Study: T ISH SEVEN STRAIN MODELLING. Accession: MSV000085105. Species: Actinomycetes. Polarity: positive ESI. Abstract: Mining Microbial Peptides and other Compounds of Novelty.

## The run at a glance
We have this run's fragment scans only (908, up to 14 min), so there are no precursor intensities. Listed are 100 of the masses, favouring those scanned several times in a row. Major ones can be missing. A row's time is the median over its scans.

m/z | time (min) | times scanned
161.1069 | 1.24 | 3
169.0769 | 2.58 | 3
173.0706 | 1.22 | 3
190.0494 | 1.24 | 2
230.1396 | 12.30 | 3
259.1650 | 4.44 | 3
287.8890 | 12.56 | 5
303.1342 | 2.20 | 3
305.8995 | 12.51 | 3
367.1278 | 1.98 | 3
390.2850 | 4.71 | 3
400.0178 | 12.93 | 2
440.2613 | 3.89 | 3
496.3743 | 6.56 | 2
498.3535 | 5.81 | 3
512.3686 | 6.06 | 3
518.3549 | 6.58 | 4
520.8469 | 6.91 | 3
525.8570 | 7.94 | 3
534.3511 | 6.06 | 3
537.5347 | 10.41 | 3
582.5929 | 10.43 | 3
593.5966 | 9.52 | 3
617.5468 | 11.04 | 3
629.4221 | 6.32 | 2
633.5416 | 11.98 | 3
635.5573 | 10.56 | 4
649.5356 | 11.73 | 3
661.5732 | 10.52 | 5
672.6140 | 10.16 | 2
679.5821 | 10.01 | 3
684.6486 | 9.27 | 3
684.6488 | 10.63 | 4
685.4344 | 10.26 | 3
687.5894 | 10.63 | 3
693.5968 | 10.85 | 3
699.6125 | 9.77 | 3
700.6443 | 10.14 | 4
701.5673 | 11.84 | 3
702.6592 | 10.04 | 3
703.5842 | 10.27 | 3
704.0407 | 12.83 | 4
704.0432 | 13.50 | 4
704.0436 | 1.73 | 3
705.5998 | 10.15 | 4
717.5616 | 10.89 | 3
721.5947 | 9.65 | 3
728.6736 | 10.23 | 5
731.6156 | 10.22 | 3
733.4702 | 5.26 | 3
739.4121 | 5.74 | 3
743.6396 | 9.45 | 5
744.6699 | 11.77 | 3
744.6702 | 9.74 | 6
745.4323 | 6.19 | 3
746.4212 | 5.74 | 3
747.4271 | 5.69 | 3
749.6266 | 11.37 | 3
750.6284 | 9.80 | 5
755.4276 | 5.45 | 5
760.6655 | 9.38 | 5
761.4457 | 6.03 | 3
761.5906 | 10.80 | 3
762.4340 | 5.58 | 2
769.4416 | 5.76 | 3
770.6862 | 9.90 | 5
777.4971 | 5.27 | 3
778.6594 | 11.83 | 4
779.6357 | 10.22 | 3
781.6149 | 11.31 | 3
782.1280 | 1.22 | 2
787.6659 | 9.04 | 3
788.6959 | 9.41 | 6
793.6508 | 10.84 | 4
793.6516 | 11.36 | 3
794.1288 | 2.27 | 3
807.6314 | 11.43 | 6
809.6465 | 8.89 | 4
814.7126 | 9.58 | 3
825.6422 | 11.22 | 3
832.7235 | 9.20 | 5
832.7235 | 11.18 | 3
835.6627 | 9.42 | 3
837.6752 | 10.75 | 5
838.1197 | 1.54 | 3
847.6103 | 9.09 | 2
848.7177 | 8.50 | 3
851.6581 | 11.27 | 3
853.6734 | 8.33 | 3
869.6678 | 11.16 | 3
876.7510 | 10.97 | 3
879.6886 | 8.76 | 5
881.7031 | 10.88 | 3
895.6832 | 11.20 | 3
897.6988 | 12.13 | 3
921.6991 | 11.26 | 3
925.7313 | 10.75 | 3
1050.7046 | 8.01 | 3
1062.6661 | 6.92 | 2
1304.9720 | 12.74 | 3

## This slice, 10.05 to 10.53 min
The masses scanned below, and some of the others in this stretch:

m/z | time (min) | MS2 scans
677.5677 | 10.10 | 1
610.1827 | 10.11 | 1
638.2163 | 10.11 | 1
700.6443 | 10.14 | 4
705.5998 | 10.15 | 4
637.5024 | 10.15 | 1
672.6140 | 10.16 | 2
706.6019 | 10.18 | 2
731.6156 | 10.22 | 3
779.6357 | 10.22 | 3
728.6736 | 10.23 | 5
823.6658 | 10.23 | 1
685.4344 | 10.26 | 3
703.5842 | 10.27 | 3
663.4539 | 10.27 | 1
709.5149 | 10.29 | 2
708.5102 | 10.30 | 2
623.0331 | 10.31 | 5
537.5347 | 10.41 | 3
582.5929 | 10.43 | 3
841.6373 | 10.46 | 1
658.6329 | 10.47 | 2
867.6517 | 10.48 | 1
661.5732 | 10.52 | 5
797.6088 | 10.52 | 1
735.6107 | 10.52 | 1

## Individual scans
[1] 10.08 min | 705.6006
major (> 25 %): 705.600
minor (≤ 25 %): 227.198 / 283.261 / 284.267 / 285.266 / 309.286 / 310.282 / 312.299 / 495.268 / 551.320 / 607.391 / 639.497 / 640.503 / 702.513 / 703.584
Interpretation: Best ion formula, uncertain: C42H82NaO6+. This ion alone may not settle the call.

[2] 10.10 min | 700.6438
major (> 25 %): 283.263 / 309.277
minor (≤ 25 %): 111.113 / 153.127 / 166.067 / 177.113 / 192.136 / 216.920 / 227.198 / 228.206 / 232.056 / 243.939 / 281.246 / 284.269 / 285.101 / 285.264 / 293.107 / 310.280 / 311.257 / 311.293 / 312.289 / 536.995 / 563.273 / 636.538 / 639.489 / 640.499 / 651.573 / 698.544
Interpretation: Best ion formula, uncertain: C42H86NO6+. A better scan would help confirm this. Confidence 0.80.
Fragment ions:
  m/z 311.293 C20H39O2+
  m/z 309.277 C20H37O2+
  m/z 283.263 C18H35O2+
  m/z 227.198 C14H27O2+

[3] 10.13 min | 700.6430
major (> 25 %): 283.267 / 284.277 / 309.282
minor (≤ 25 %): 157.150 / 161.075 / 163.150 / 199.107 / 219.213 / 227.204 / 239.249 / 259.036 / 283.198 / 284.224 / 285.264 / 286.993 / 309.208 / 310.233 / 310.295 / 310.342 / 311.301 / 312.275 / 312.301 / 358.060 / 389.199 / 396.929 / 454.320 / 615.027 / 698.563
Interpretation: Best ion formula, uncertain: C42H86NO6+. A better scan would help confirm this. Some main peaks are unassigned, so the spectrum may be mixed.

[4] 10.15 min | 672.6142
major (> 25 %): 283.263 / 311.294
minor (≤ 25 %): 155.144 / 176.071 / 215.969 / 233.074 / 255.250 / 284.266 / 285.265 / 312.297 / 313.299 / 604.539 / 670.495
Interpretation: Ion C40H82NO6+, likely [M+NH4]+ of C40H78O6; structure open. Confidence 0.97.
Ranked candidates for C40H78O6 [M+NH4]+:
  2-[2-(2-hexadecanoyloxyethoxy)ethoxy]ethyl octadecanoate, CCCCCCCCCCCCCCCCCC(=O)OCCOCCOCCOC(=O)CCCCCCCCCCCCCCC (45%)
  CC(C)CCCCCCCCCCCCCCC(=O)OCCOCCOCCOC(=O)CCCCCCCCCCCCC(C)C (in silico) (4%)
  not listed (51%)
Fragment ions:
  m/z 311.294 C20H39O2+
  m/z 283.263 C18H35O2+

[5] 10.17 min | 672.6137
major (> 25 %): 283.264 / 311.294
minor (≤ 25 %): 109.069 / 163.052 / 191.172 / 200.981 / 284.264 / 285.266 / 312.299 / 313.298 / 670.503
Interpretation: Ion C40H82NO6+, likely [M+NH4]+ of C40H78O6; structure open. Confidence 0.97.
Ranked candidates for C40H78O6 [M+NH4]+:
  2-[2-(2-hexadecanoyloxyethoxy)ethoxy]ethyl octadecanoate, CCCCCCCCCCCCCCCCCC(=O)OCCOCCOCCOC(=O)CCCCCCCCCCCCCCC (45%)
  CC(C)CCCCCCCCCCCCCCC(=O)OCCOCCOCCOC(=O)CCCCCCCCCCCCC(C)C (in silico) (4%)
  not listed (51%)
Fragment ions:
  m/z 311.294 C20H39O2+
  m/z 283.264 C18H35O2+

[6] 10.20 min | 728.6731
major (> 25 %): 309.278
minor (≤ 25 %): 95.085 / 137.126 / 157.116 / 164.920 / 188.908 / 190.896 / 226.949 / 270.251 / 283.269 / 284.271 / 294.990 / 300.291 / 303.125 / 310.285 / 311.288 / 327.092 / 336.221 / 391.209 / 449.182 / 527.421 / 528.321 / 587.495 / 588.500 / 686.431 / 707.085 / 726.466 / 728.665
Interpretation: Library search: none. Formula candidates: C44H90NO6+, score 0.28.

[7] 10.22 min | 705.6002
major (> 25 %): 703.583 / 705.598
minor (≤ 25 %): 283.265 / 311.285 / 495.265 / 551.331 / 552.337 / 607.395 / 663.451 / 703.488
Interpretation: Best ion formula, uncertain: C42H82NaO6+. This ion alone may not settle the call.

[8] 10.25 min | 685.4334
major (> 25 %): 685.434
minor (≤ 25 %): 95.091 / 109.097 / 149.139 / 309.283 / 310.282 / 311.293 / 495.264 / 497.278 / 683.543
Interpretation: Composition C42H63NaO4P+; not identified further. This ion alone may not settle the call.

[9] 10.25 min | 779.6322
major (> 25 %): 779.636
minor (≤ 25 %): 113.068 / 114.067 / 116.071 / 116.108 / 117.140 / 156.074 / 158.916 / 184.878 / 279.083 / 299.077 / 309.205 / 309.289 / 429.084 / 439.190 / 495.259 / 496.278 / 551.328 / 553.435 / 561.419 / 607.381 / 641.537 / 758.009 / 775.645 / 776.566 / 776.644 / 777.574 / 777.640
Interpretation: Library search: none. No formula scored well. Fragments with one fitting formula: 116.108 C6H14NO+, 116.071 C5H10NO2+.

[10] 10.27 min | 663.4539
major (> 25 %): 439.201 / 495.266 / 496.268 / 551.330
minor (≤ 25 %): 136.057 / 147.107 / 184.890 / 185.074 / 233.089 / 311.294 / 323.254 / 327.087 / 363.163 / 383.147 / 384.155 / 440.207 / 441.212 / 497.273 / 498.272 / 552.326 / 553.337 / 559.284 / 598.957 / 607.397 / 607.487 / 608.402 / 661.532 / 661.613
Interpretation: Likely Tris(2,4-di-tert-butylphenyl)phosphate, CC(C)(C)c1ccc(OP(=O)(Oc2ccc(C(C)(C)C)cc2C(C)(C)C)Oc2ccc(C(C)(C)C)cc2C(C)(C)C)c(C(C)(C)C)c1 (C42H63O4P, [M+H]+). Confidence 0.81.
Ranked candidates for C42H63O4P [M+H]+:
  Tris(2,4-di-tert-butylphenyl)phosphate, CC(C)(C)c1ccc(OP(=O)(Oc2ccc(C(C)(C)C)cc2C(C)(C)C)Oc2ccc(C(C)(C)C)cc2C(C)(C)C)c(C(C)(C)C)c1 (81%)
  not listed (19%)
Fragment ions:
  m/z 551.330 C34H48O4P+
  m/z 495.266 C30H40O4P+
  m/z 439.201 C26H32O4P+

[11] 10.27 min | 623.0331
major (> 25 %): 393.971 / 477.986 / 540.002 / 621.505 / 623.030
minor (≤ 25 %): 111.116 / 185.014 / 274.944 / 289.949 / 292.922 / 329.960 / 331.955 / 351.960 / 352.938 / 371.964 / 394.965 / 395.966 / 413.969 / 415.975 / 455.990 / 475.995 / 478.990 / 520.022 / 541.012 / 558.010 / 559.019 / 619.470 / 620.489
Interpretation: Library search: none. No formula scored well. Neutral losses: CH2O2 + H2O to 559.019. Fragments with one fitting formula: 111.116 C8H15+.

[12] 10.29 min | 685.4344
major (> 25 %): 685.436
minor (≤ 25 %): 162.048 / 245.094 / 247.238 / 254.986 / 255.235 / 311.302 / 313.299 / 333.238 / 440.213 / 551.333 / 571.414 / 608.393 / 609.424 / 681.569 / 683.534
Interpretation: Appears at about the same time as scan 10, and together they fit one molecule, C42H63O4P, as [M+H]+ there and [M+Na]+ here. So this ion is probably C42H63NaO4P+.

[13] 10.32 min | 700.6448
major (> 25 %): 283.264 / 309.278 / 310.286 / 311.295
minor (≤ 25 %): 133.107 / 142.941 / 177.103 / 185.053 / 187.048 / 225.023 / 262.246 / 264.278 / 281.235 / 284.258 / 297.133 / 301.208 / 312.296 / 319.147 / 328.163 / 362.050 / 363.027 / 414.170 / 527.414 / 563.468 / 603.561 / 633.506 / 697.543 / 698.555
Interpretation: Best ion formula, uncertain: C42H86NO6+. Confidence 0.58.
Ranked candidates for C42H82O6 [M+NH4]+:
  2-[2-(2-octadecanoyloxyethoxy)ethoxy]ethyl octadecanoate, CCCCCCCCCCCCCCCCCC(=O)OCCOCCOCCOC(=O)CCCCCCCCCCCCCCCCC (14%)
  not listed (86%)
Fragment ions:
  m/z 311.295 C20H39O2+
  m/z 309.278 C20H37O2+
  m/z 284.258 C17H34NO2+
  m/z 283.264 C18H35O2+

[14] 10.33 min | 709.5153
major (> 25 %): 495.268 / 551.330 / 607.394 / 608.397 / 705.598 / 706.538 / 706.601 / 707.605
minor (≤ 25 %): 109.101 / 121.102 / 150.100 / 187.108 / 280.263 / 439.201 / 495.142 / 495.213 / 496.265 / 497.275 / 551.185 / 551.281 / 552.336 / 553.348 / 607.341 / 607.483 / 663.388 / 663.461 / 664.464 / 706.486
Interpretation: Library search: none. No formula scored well. Fragments with one fitting formula: 121.102 C9H13+, 109.101 C8H13+.

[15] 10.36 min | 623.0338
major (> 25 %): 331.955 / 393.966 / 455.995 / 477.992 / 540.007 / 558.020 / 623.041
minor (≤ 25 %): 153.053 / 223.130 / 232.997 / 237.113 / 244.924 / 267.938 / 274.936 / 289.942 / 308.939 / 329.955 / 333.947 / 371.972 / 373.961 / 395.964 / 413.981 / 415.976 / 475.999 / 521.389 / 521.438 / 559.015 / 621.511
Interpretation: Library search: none. No formula scored well. Neutral losses: CH2O2 + H2O to 559.015.

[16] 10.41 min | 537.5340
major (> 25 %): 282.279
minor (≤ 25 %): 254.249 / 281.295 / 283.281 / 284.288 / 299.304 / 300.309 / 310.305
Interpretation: Tentatively N-[2-(hexadecanoylamino)ethyl]hexadecanamide, CCCCCCCCCCCCCCCC(=O)NCCNC(=O)CCCCCCCCCCCCCCC or a related isomer (C34H68N2O2, [M+H]+). Confidence 0.68.
Fragment ions:
  m/z 299.304 C18H39N2O+
  m/z 282.279 C18H36NO+
  m/z 281.295 C18H37N2+

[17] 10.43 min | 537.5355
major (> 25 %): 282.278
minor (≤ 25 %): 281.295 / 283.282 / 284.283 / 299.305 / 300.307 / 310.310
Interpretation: Tentatively N-[2-(hexadecanoylamino)ethyl]hexadecanamide, CCCCCCCCCCCCCCCC(=O)NCCNC(=O)CCCCCCCCCCCCCCC or a related isomer (C34H68N2O2, [M+H]+). Confidence 0.68.
Fragment ions:
  m/z 299.305 C18H39N2O+
  m/z 282.278 C18H36NO+
  m/z 281.295 C18H37N2+

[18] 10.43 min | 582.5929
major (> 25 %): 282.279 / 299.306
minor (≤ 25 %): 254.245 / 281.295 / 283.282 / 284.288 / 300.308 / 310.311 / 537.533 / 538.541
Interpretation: [M+NH4]+ of C36H72N2O2; probably N-[2-(hexadecanoylamino)ethyl]octadecanamide, CCCCCCCCCCCCCCCCCC(=O)NCCNC(=O)CCCCCCCCCCCCCCC or a near isomer. Confidence 0.71.
Fragment ions:
  m/z 537.533 C34H69N2O2+ (C2H7N lost)
  m/z 299.306 C18H39N2O+
  m/z 282.279 C18H36NO+
  m/z 281.295 C18H37N2+

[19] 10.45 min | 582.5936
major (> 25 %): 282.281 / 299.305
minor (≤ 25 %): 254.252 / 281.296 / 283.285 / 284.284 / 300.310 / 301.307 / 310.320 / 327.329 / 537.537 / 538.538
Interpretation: [M+NH4]+ of C36H72N2O2; probably N-[2-(hexadecanoylamino)ethyl]octadecanamide, CCCCCCCCCCCCCCCCCC(=O)NCCNC(=O)CCCCCCCCCCCCCCC or a near isomer. Confidence 0.71.
Fragment ions:
  m/z 299.305 C18H39N2O+
  m/z 282.281 C18H36NO+
  m/z 281.296 C18H37N2+

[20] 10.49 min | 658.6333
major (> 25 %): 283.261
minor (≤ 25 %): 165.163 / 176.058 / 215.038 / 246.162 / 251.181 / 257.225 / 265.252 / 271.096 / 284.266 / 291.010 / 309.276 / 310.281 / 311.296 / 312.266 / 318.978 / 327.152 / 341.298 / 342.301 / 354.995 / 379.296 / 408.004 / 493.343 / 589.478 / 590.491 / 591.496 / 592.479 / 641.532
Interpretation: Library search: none. Formula candidates: C40H84NO5+, score 0.44.

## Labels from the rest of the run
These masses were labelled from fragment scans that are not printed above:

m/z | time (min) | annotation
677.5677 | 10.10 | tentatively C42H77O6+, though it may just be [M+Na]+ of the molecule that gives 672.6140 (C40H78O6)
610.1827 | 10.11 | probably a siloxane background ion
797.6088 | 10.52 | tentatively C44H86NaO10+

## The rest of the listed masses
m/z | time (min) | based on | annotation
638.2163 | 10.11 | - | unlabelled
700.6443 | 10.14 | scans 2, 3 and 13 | tentatively C42H86NO6+
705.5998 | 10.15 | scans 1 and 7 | tentatively C42H82NaO6+
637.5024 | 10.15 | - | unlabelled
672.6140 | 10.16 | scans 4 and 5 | probably C40H78O6 [M+NH4]+
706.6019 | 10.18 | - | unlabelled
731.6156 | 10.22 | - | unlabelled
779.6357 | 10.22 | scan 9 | unlabelled
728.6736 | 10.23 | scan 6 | unlabelled
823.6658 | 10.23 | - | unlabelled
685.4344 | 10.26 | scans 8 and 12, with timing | probably [M+Na]+ of the molecule that gives 663.4539 (likely Tris(2,4-di-tert-butylphenyl)phosphate), usually a lab contaminant
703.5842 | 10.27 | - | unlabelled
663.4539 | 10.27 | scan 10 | likely Tris(2,4-di-tert-butylphenyl)phosphate, C42H63O4P [M+H]+, usually a lab contaminant
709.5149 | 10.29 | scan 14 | unlabelled
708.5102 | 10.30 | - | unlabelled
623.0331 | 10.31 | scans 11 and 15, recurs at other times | unlabelled (perhaps background, or a peak's tail)
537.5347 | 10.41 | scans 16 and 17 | tentatively N-[2-(hexadecanoylamino)ethyl]hexadecanamide or an isomer, C34H68N2O2 [M+H]+, usually a lab contaminant
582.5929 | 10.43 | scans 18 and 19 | likely N-[2-(hexadecanoylamino)ethyl]octadecanamide or an isomer, C36H72N2O2 [M+NH4]+, usually a lab contaminant
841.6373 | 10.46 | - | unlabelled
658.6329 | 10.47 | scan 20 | unlabelled
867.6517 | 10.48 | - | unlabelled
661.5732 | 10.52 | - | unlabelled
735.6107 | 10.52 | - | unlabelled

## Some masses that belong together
- At 10.27 min, 2 masses probably come from one molecule, likely Tris(2,4-di-tert-butylphenyl)phosphate (C42H63O4P), usually a lab contaminant: 663.4539 [M+H]+ and 685.4344 [M+Na]+.